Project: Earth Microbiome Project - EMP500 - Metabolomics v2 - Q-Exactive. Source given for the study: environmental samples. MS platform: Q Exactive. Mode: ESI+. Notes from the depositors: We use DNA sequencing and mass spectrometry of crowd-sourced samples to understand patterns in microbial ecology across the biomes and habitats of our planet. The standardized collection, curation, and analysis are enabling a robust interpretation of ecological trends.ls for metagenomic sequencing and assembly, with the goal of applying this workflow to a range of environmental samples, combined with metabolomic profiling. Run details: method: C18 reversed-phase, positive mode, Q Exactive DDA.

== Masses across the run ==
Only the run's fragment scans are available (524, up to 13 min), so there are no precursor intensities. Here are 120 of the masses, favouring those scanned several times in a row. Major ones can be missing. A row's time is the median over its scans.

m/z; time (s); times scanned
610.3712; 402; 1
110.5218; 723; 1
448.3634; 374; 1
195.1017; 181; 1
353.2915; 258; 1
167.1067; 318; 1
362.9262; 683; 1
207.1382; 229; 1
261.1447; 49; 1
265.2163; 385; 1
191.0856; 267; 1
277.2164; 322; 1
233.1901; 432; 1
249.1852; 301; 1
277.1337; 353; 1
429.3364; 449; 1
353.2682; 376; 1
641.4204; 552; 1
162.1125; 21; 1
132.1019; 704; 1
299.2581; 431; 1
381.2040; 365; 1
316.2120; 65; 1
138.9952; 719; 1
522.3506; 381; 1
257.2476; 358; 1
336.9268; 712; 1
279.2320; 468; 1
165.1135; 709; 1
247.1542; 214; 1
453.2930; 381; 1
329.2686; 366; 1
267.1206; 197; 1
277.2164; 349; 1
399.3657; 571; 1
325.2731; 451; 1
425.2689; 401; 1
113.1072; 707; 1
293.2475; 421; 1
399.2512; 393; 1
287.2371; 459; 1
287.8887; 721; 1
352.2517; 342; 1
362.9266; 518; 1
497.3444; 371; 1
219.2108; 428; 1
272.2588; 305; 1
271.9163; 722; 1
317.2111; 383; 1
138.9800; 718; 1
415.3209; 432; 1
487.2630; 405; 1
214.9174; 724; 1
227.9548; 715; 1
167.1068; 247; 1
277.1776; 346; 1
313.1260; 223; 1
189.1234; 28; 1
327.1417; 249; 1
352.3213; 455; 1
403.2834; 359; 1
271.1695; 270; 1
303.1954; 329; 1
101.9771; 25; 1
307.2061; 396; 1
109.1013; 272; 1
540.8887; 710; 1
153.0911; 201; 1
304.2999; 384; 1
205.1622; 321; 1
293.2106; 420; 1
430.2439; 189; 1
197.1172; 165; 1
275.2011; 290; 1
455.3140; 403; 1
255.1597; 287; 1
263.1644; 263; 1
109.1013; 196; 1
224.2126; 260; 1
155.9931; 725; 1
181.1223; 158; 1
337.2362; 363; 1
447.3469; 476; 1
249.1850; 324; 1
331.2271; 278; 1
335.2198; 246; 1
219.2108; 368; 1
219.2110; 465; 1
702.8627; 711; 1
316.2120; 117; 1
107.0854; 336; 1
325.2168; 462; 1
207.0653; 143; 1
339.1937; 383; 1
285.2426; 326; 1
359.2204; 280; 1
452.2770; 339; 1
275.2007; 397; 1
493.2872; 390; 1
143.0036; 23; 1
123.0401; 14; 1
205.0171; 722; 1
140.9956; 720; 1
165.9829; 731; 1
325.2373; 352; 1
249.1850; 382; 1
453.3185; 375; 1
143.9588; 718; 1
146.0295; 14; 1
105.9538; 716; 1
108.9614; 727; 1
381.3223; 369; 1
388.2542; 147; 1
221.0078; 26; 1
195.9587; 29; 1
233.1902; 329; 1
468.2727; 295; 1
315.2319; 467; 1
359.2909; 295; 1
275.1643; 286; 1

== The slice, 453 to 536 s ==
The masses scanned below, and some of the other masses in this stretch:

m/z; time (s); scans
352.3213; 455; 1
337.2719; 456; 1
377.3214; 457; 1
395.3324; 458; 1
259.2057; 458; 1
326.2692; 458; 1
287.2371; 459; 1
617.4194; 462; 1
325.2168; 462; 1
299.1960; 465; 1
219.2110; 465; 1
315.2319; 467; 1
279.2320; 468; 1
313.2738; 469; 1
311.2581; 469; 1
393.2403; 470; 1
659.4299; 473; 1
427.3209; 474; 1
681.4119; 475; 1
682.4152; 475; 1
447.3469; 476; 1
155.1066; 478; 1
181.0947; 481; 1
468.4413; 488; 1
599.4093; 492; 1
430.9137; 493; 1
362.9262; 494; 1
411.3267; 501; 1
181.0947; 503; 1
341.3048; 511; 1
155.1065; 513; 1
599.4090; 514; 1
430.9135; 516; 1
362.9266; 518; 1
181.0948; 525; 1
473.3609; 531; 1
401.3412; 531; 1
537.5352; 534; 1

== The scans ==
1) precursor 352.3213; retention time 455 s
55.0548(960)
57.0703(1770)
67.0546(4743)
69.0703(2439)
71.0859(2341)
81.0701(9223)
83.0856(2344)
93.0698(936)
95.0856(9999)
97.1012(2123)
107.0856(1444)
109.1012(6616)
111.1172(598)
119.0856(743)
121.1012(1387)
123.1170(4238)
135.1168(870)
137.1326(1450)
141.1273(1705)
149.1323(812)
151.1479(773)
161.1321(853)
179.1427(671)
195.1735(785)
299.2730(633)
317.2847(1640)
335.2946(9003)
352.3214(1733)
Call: A weak lead: FA 22:3, C22H38O2, [M+NH4]+.
Peaks:
  m/z 352.3214 C22H42NO2+ precursor
  m/z 335.2946 C22H39O2+ (loss of NH3)
  m/z 317.2847 C22H37O+ (loss of H2O + NH3)
  m/z 299.2730 C22H35+ (loss of 2 H2O + NH3)
  m/z 195.1735 C13H23O+
  m/z 179.1427 C12H19O+
  m/z 161.1321 C12H17+
  m/z 151.1479 C11H19+
  m/z 149.1323 C11H17+
  m/z 141.1273 C9H17O+
  m/z 137.1326 C10H17+
  m/z 135.1168 C10H15+
  m/z 123.1170 C9H15+
  m/z 121.1012 C9H13+
  m/z 119.0856 C9H11+
  m/z 111.1172 C8H15+
  m/z 109.1012 C8H13+
  m/z 107.0856 C8H11+
  m/z 97.1012 C7H13+
  m/z 95.0856 C7H11+
  m/z 93.0698 C7H9+
  m/z 83.0856 C6H11+
  m/z 81.0701 C6H9+
  m/z 71.0859 C5H11+
  m/z 69.0703 C5H9+
  m/z 67.0546 C5H7+
  m/z 57.0703 C4H9+
  m/z 55.0548 C4H7+

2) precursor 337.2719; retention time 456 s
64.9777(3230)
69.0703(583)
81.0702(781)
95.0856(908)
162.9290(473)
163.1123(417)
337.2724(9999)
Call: Small ions: 95.0856 C7H11+, 81.0702 C6H9+, 69.0703 C5H9+.

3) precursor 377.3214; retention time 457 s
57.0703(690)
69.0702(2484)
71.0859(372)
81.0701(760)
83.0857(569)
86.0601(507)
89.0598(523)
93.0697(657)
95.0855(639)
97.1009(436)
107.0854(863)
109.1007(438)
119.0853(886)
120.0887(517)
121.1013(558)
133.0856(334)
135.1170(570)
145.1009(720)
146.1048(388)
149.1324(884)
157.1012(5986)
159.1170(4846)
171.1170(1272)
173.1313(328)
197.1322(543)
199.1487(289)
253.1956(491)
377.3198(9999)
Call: The ion is C28H41+.
Candidates for C28H44O2 [M+H-2H2O]+, with the chance of each:
  0.06 CC1=C(C=CC2=CCCC3(C)C2CCC3C(C)C=CC(C)C(C)C)CC(O)CC1O
  0.05 CC(C)C(C)C=CC(C)C1CCC2C3=C(CCC21C)C1(C)CCC(O)CC1(O)C=C3 (in silico)
  0.89 something else
Peaks:
  m/z 377.3198 C28H41+ precursor
  m/z 253.1956 C19H25+
  m/z 199.1487 C15H19+
  m/z 197.1322 C15H17+
  m/z 171.1170 C13H15+
  m/z 159.1170 C12H15+
  m/z 157.1012 C12H13+
  m/z 149.1324 C11H17+
  m/z 145.1009 C11H13+
  m/z 135.1170 C10H15+
  m/z 121.1013 C9H13+
  m/z 119.0853 C9H11+
  m/z 109.1007 C8H13+
  m/z 107.0854 C8H11+
  m/z 97.1009 C7H13+
  m/z 95.0855 C7H11+
  m/z 93.0697 C7H9+
  m/z 83.0857 C6H11+
  m/z 81.0701 C6H9+
  m/z 71.0859 C5H11+
  m/z 69.0702 C5H9+
  m/z 57.0703 C4H9+

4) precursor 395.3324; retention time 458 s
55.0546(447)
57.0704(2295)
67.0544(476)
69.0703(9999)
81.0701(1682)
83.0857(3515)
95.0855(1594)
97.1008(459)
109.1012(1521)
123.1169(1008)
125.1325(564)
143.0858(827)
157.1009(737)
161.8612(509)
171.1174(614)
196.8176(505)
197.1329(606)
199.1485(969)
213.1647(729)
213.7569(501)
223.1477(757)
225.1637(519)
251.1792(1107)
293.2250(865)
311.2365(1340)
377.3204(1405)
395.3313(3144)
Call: C28H43O+; most likely C28H42O as [M+H]+. No structure assigned.
Candidates, with the chance of each:
  0.20 CC(C)C(C)C=CC(C)C1CC=C2C3=C(CCC21C)C1(C)CCC(O)CC1=CC3 as [M+H]+
  0.14 Cerevisterol, CC(C)C(C)C=CC(C)C1CCC2C3=CC(O)C4(O)CC(O)CCC4(C)C3CCC21C as [M+H-2H2O]+
  0.66 something else
Peaks:
  m/z 395.3313 C28H43O+ precursor
  m/z 377.3204 C28H41+ (loss of H2O)
  m/z 311.2365 C22H31O+ (loss of C6H12)
  m/z 251.1792 C19H23+
  m/z 225.1637 C17H21+
  m/z 223.1477 C17H19+
  m/z 213.1647 C16H21+
  m/z 199.1485 C15H19+
  m/z 197.1329 C15H17+
  m/z 171.1174 C13H15+
  m/z 157.1009 C12H13+
  m/z 143.0858 C11H11+
  m/z 125.1325 C9H17+
  m/z 123.1169 C9H15+
  m/z 109.1012 C8H13+
  m/z 97.1008 C7H13+
  m/z 95.0855 C7H11+
  m/z 83.0857 C6H11+
  m/z 81.0701 C6H9+
  m/z 69.0703 C5H9+
  m/z 67.0544 C5H7+
  m/z 57.0704 C4H9+
  m/z 55.0546 C4H7+

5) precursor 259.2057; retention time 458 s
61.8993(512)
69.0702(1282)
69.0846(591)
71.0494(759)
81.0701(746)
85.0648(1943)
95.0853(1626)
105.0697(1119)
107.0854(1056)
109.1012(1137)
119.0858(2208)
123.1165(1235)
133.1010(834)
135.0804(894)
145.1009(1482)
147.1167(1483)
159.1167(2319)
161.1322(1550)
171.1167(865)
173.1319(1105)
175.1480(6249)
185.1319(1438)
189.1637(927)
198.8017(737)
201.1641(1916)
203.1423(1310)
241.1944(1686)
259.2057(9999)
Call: The ion is C18H27O+.
Peaks:
  m/z 259.2057 C18H27O+ precursor
  m/z 241.1944 C18H25+ (loss of H2O)
  m/z 203.1423 C14H19O+ (loss of C4H8)
  m/z 201.1641 C15H21+ (loss of C3H6O)
  m/z 189.1637 C14H21+ (loss of C4H6O)
  m/z 185.1319 C14H17+ (loss of C4H10O)
  m/z 175.1480 C13H19+ (loss of C5H8O)
  m/z 173.1319 C13H17+ (loss of C5H10O)
  m/z 171.1167 C13H15+ (loss of C5H12O)
  m/z 161.1322 C12H17+ (loss of C6H10O)
  m/z 159.1167 C12H15+
  m/z 147.1167 C11H15+
  m/z 145.1009 C11H13+
  m/z 135.0804 C9H11O+
  m/z 133.1010 C10H13+
  m/z 123.1165 C9H15+
  m/z 119.0858 C9H11+
  m/z 109.1012 C8H13+
  m/z 107.0854 C8H11+
  m/z 105.0697 C8H9+
  m/z 95.0853 C7H11+
  m/z 85.0648 C5H9O+
  m/z 81.0701 C6H9+
  m/z 71.0494 C4H7O+
  m/z 69.0702 C5H9+

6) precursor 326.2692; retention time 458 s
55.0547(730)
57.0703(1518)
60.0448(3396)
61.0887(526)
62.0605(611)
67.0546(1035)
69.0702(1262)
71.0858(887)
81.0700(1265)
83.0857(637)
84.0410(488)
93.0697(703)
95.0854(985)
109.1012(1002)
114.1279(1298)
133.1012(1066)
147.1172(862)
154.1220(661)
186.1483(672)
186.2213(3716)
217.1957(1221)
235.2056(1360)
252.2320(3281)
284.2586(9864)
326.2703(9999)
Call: The ion is C19H36NO3+.
Peaks:
  m/z 326.2703 C19H36NO3+ precursor
  m/z 284.2586 C17H34NO2+ (loss of C2H2O)
  m/z 252.2320 C16H30NO+ (loss of C3H6O2)
  m/z 235.2056 C16H27O+ (loss of C3H9NO2)
  m/z 217.1957 C16H25+
  m/z 186.2213 C12H28N+
  m/z 186.1483 C10H20NO2+
  m/z 154.1220 C9H16NO+
  m/z 147.1172 C11H15+
  m/z 133.1012 C10H13+
  m/z 114.1279 C7H16N+
  m/z 109.1012 C8H13+
  m/z 95.0854 C7H11+
  m/z 93.0697 C7H9+
  m/z 83.0857 C6H11+
  m/z 81.0700 C6H9+
  m/z 71.0858 C5H11+
  m/z 69.0702 C5H9+
  m/z 67.0546 C5H7+
  m/z 62.0605 C2H8NO+
  m/z 60.0448 C2H6NO+
  m/z 57.0703 C4H9+
  m/z 55.0547 C4H7+

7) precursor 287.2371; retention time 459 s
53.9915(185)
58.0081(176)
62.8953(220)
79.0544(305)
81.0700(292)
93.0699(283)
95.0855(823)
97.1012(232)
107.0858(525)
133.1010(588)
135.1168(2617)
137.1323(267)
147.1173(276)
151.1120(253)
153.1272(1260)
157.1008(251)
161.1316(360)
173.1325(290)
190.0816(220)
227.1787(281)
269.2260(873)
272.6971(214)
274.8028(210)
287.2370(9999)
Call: The ion is C20H31O+.
Candidates for C20H30O [M+H]+, with the chance of each:
  0.06 CC1(C)C2CC=C(COCC3=CCC4CC3C4(C)C)C1C2
  0.04 CC12CCC(C=C1OC1=CC3CCC1(C)C3(C)C)C2(C)C
  0.03 C=CC1CCC(C=C)(OC2(C=C)CCC(C=C)CC2)CC1
  0.87 something else
Peaks:
  m/z 287.2370 C20H31O+ precursor
  m/z 269.2260 C20H29+ (loss of H2O)
  m/z 227.1787 C17H23+ (loss of C3H8O)
  m/z 173.1325 C13H17+
  m/z 161.1316 C12H17+
  m/z 157.1008 C12H13+
  m/z 153.1272 C10H17O+
  m/z 151.1120 C10H15O+
  m/z 147.1173 C11H15+
  m/z 137.1323 C10H17+
  m/z 135.1168 C10H15+
  m/z 133.1010 C10H13+
  m/z 107.0858 C8H11+
  m/z 97.1012 C7H13+
  m/z 95.0855 C7H11+
  m/z 93.0699 C7H9+
  m/z 81.0700 C6H9+
  m/z 79.0544 C6H7+

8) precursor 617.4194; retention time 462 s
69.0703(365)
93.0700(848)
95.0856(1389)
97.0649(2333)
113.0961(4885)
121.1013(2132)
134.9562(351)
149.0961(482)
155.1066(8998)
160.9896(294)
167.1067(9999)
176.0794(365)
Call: Ranked ion formulas (unconfirmed): C40H57O5+, score 0.37. Small ions: 167.1067 C10H15O2+, 155.1066 C9H15O2+, 121.1013 C9H13+, 113.0961 C7H13O+, 97.0649 C6H9O+, 95.0856 C7H11+, 93.0700 C7H9+.

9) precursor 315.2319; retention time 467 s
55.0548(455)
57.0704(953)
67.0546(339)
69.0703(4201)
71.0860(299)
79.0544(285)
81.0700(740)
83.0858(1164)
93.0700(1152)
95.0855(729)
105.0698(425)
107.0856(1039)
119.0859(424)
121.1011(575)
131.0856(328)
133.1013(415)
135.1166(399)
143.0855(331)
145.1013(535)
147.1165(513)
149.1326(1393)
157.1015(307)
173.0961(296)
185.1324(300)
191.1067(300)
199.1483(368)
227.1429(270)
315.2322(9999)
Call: The ion is C21H31O2+.
Peaks:
  m/z 315.2322 C21H31O2+ precursor
  m/z 227.1429 C16H19O+ (loss of C5H12O)
  m/z 199.1483 C15H19+
  m/z 191.1067 C12H15O2+
  m/z 185.1324 C14H17+
  m/z 173.0961 C12H13O+
  m/z 157.1015 C12H13+
  m/z 149.1326 C11H17+
  m/z 147.1165 C11H15+
  m/z 145.1013 C11H13+
  m/z 143.0855 C11H11+
  m/z 135.1166 C10H15+
  m/z 133.1013 C10H13+
  m/z 131.0856 C10H11+
  m/z 121.1011 C9H13+
  m/z 119.0859 C9H11+
  m/z 107.0856 C8H11+
  m/z 105.0698 C8H9+
  m/z 95.0855 C7H11+
  m/z 93.0700 C7H9+
  m/z 83.0858 C6H11+
  m/z 81.0700 C6H9+
  m/z 79.0544 C6H7+
  m/z 71.0860 C5H11+
  m/z 69.0703 C5H9+
  m/z 67.0546 C5H7+
  m/z 57.0704 C4H9+
  m/z 55.0548 C4H7+

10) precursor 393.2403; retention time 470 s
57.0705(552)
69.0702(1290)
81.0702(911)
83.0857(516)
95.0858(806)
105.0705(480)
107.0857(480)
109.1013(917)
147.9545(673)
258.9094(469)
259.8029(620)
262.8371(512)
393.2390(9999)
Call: Ion formula probably C24H34NaO3+. Another ion of the same compound would help confirm this.
Peaks:
  m/z 393.2390 C24H34NaO3+ precursor
  m/z 109.1013 C8H13+
  m/z 107.0857 C8H11+
  m/z 105.0705 C8H9+
  m/z 95.0858 C7H11+
  m/z 83.0857 C6H11+
  m/z 81.0702 C6H9+
  m/z 69.0702 C5H9+
  m/z 57.0705 C4H9+

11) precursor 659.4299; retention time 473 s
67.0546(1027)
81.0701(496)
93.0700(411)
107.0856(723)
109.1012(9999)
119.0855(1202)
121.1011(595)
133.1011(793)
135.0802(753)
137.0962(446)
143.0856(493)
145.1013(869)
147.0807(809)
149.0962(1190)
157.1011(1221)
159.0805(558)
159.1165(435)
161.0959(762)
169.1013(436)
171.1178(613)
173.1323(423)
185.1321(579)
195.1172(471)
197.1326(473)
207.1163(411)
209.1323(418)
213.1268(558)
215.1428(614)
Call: [M+H]+ of Fucoxanthin (C42H58O6); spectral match. CC(=O)OC1CC(C)(C)C(=C=CC(C)=CC=CC(C)=CC=CC=C(C)C=CC=C(C)C(=O)CC23OC2(C)CC(O)CC3(C)C)C(C)(O)C1. Class: Prenol lipids.
Peaks:
  m/z 215.1428 C15H19O+
  m/z 213.1268 C15H17O+
  m/z 209.1323 C16H17+
  m/z 207.1163 C16H15+
  m/z 197.1326 C15H17+
  m/z 195.1172 C15H15+
  m/z 185.1321 C14H17+
  m/z 173.1323 C13H17+
  m/z 171.1178 C13H15+
  m/z 169.1013 C13H13+
  m/z 161.0959 C11H13O+
  m/z 159.1165 C12H15+
  m/z 159.0805 C11H11O+
  m/z 157.1011 C12H13+
  m/z 149.0962 C10H13O+
  m/z 147.0807 C10H11O+
  m/z 145.1013 C11H13+
  m/z 143.0856 C11H11+
  m/z 137.0962 C9H13O+
  m/z 135.0802 C9H11O+
  m/z 133.1011 C10H13+
  m/z 121.1011 C9H13+
  m/z 119.0855 C9H11+
  m/z 109.1012 C8H13+
  m/z 107.0856 C8H11+
  m/z 93.0700 C7H9+
  m/z 81.0701 C6H9+
  m/z 67.0546 C5H7+

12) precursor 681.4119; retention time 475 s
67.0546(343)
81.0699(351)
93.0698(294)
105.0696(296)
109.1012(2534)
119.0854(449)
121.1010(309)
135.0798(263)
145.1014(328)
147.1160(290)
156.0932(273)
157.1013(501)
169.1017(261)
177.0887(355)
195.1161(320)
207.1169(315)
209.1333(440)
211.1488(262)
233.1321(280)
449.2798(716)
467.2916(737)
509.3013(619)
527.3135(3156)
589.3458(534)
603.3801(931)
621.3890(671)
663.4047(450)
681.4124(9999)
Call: Elutes with scan 11, and together they fit one molecule, C42H58O6, as [M+H]+ there and [M+Na]+ here. Likely Fucoxanthin, CC(=O)OC1CC(C)(C)C(=C=CC(C)=CC=CC(C)=CC=CC=C(C)C=CC=C(C)C(=O)CC23OC2(C)CC(O)CC3(C)C)C(C)(O)C1 (C42H58O6, [M+Na]+).
Candidates for C42H58O6 [M+Na]+, with the chance of each:
  0.81 Fucoxanthin, CC(=O)OC1CC(C)(C)C(=C=CC(C)=CC=CC(C)=CC=CC=C(C)C=CC=C(C)C(=O)CC23OC2(C)CC(O)CC3(C)C)C(C)(O)C1
  0.19 something else
Peaks:
  m/z 681.4124 C42H58NaO6+ precursor
  m/z 603.3801 C40H52NaO3+ (loss of C2H6O3)
  m/z 527.3135 C33H44NaO4+
  m/z 467.2916 C31H40NaO2+
  m/z 233.1321 C18H17+
  m/z 211.1488 C16H19+
  m/z 209.1333 C16H17+
  m/z 207.1169 C16H15+
  m/z 195.1161 C15H15+
  m/z 177.0887 C9H14NaO2+
  m/z 169.1017 C13H13+
  m/z 157.1013 C12H13+
  m/z 147.1160 C11H15+
  m/z 145.1014 C11H13+
  m/z 135.0798 C9H11O+
  m/z 121.1010 C9H13+
  m/z 119.0854 C9H11+
  m/z 109.1012 C8H13+
  m/z 105.0696 C8H9+
  m/z 93.0698 C7H9+
  m/z 81.0699 C6H9+
  m/z 67.0546 C5H7+

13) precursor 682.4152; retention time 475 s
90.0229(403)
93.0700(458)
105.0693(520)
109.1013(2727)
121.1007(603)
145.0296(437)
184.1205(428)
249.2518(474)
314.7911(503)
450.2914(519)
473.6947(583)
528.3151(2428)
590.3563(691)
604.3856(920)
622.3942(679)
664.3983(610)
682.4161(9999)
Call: The ion is C42H58NaO6+. The selected precursor is its M+1 isotope peak.

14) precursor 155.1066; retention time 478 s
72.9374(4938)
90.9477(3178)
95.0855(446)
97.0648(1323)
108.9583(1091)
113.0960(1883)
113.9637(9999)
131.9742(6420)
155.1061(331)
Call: C9H15O2+; most likely C9H14O2 as [M+H]+. No structure assigned. Much of the strong signal is not assigned to this ion.

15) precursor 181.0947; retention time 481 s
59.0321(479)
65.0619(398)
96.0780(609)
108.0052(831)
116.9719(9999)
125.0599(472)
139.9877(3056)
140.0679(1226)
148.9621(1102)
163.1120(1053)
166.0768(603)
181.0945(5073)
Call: Ion formula probably C7H14N2NaO2+. Much of the strong signal is not assigned to this ion.

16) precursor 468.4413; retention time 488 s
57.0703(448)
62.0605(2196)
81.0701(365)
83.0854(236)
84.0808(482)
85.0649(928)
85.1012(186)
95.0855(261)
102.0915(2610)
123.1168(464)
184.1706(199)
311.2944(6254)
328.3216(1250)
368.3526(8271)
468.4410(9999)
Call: Likely CCCCCCCCCCCCCCCCCC(=O)OCCN1C(C)(C)CC(O)CC1(C)C or a close isomer (C29H57NO3, [M+H]+).
Peaks:
  m/z 468.4410 C29H58NO3+ precursor
  m/z 368.3526 C23H46NO2+
  m/z 328.3216 C20H42NO2+
  m/z 311.2944 C20H39O2+
  m/z 123.1168 C9H15+
  m/z 102.0915 C5H12NO+
  m/z 85.0649 C5H9O+
  m/z 84.0808 C5H10N+
  m/z 81.0701 C6H9+
  m/z 62.0605 C2H8NO+
  m/z 57.0703 C4H9+

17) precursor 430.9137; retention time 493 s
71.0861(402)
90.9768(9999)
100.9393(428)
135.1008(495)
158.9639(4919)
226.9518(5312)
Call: Reads as salt cluster ion.

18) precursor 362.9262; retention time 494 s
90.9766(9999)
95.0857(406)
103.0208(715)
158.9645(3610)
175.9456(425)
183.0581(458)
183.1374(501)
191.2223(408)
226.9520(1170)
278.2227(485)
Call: Reads as salt cluster ion.

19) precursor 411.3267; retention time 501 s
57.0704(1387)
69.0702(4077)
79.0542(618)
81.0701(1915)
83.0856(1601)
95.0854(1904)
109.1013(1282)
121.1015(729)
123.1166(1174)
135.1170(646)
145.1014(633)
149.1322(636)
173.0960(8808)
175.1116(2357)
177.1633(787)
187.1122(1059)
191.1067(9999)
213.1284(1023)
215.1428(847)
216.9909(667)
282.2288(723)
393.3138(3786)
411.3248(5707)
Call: The ion is C28H43O2+. Likely class: Steroids and steroid derivatives.
Candidates, with the chance of each:
  0.26 Ergosterol peroxide, CC(C)C(C)C=CC(C)C1CCC2C1(C)CCC1C23C=CC2(CC(O)CCC12C)OO3 as [M+H-H2O]+
  0.12 C=C(CCC(C)C1CCC2C3=C(CCC21C)C1(C)CCC(O)CC1=CC3=O)C(C)C as [M+H]+ (in silico)
  0.62 something else
Peaks:
  m/z 411.3248 C28H43O2+ precursor
  m/z 215.1428 C15H19O+
  m/z 213.1284 C15H17O+
  m/z 191.1067 C12H15O2+
  m/z 187.1122 C13H15O+
  m/z 177.1633 C13H21+
  m/z 175.1116 C12H15O+
  m/z 173.0960 C12H13O+
  m/z 149.1322 C11H17+
  m/z 145.1014 C11H13+
  m/z 135.1170 C10H15+
  m/z 123.1166 C9H15+
  m/z 121.1015 C9H13+
  m/z 109.1013 C8H13+
  m/z 95.0854 C7H11+
  m/z 83.0856 C6H11+
  m/z 81.0701 C6H9+
  m/z 79.0542 C6H7+
  m/z 69.0702 C5H9+
  m/z 57.0704 C4H9+

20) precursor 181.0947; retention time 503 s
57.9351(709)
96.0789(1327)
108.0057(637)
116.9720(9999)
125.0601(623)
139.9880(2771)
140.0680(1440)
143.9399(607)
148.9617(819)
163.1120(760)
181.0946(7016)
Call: Ion formula probably C7H14N2NaO2+. Much of the strong signal is not assigned to this ion.

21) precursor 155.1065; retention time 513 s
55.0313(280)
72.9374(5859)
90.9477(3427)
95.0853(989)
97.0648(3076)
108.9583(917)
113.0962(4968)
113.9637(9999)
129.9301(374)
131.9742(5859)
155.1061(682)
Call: C9H15O2+; most likely C9H14O2 as [M+H]+. No structure assigned. Much of the strong signal is not assigned to this ion.

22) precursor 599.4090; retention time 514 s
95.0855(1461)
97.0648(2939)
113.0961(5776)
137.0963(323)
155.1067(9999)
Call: Ion formula probably C40H55O4+.
Peaks:
  m/z 155.1067 C9H15O2+
  m/z 113.0961 C7H13O+
  m/z 97.0648 C6H9O+
  m/z 95.0855 C7H11+

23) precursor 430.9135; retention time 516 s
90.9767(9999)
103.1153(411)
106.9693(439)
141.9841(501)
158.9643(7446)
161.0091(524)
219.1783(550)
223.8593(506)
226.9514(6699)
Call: Reads as salt cluster ion.

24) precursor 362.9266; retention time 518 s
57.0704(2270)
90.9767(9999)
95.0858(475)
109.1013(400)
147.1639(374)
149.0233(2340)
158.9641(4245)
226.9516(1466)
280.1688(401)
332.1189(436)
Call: Reads as salt cluster ion.

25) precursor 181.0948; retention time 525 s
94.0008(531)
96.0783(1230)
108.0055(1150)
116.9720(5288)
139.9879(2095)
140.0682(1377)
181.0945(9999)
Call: Ion formula probably C7H14N2NaO2+.

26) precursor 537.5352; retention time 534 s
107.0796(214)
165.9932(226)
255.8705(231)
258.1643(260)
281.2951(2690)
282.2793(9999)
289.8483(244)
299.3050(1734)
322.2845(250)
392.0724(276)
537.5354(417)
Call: Likely N-[2-(hexadecanoylamino)ethyl]hexadecanamide, CCCCCCCCCCCCCCCC(=O)NCCNC(=O)CCCCCCCCCCCCCCC or a close isomer (C34H68N2O2, [M+H]+). Likely class: Fatty Acyls.
Peaks:
  m/z 537.5354 C34H69N2O2+ precursor
  m/z 299.3050 C18H39N2O+
  m/z 282.2793 C18H36NO+
  m/z 281.2951 C18H37N2+

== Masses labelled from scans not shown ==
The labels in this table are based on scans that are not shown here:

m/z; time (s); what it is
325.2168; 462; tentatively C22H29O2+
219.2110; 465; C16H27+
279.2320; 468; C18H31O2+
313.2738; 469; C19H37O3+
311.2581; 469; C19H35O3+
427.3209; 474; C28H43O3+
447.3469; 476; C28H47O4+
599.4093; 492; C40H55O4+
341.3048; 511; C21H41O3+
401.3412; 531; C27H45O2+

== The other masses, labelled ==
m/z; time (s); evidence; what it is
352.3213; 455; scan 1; tentatively FA 22:3, C22H38O2 [M+NH4]+
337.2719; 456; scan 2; unassigned
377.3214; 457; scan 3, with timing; probably [M+H-H2O]+ of the molecule that gives 395.3324 (C28H42O)
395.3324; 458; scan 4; probably C28H42O [M+H]+
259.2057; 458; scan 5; C18H27O+
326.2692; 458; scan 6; C19H36NO3+
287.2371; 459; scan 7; C20H31O+
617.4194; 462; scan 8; unassigned
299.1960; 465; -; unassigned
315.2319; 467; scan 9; C21H31O2+
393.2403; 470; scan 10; tentatively C24H34NaO3+
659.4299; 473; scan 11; putatively Fucoxanthin, C42H58O6 [M+H]+
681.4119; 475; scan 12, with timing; probably [M+Na]+ of the molecule that gives 659.4299 (putatively Fucoxanthin)
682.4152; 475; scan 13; perhaps an isotope peak of C42H58NaO6+
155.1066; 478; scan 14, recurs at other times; probably C9H14O2 [M+H]+ (the spectrum may be mixed) (perhaps background, or a peak's tail)
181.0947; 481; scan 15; tentatively C7H14N2NaO2+ (the spectrum may be mixed)
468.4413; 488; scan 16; likely CCCCCCCCCCCCCCCCCC(=O)OCCN1C(C)(C)CC(O)CC1(C)C or an isomer, C29H57NO3 [M+H]+, usually a lab contaminant
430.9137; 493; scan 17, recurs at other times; probably a salt cluster ion (perhaps background, or a peak's tail)
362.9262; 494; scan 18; probably a salt cluster ion
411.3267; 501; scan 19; C28H43O2+
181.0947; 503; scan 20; tentatively C7H14N2NaO2+ (the spectrum may be mixed)
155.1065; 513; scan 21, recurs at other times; probably C9H14O2 [M+H]+ (the spectrum may be mixed) (perhaps background, or a peak's tail)
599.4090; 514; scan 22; tentatively C40H55O4+
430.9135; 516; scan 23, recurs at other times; probably a salt cluster ion (perhaps background, or a peak's tail)
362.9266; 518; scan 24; probably a salt cluster ion
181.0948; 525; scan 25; tentatively C7H14N2NaO2+
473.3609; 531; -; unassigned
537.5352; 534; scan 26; likely N-[2-(hexadecanoylamino)ethyl]hexadecanamide or an isomer, C34H68N2O2 [M+H]+, usually a lab contaminant

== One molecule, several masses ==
- At 458 s, 2 masses probably come from one molecule, C28H42O: 395.3324 [M+H]+ and 377.3214 [M+H-H2O]+.
- At 473 s, 2 masses probably come from one molecule, putatively Fucoxanthin (C42H58O6): 659.4299 [M+H]+ and 681.4119 [M+Na]+.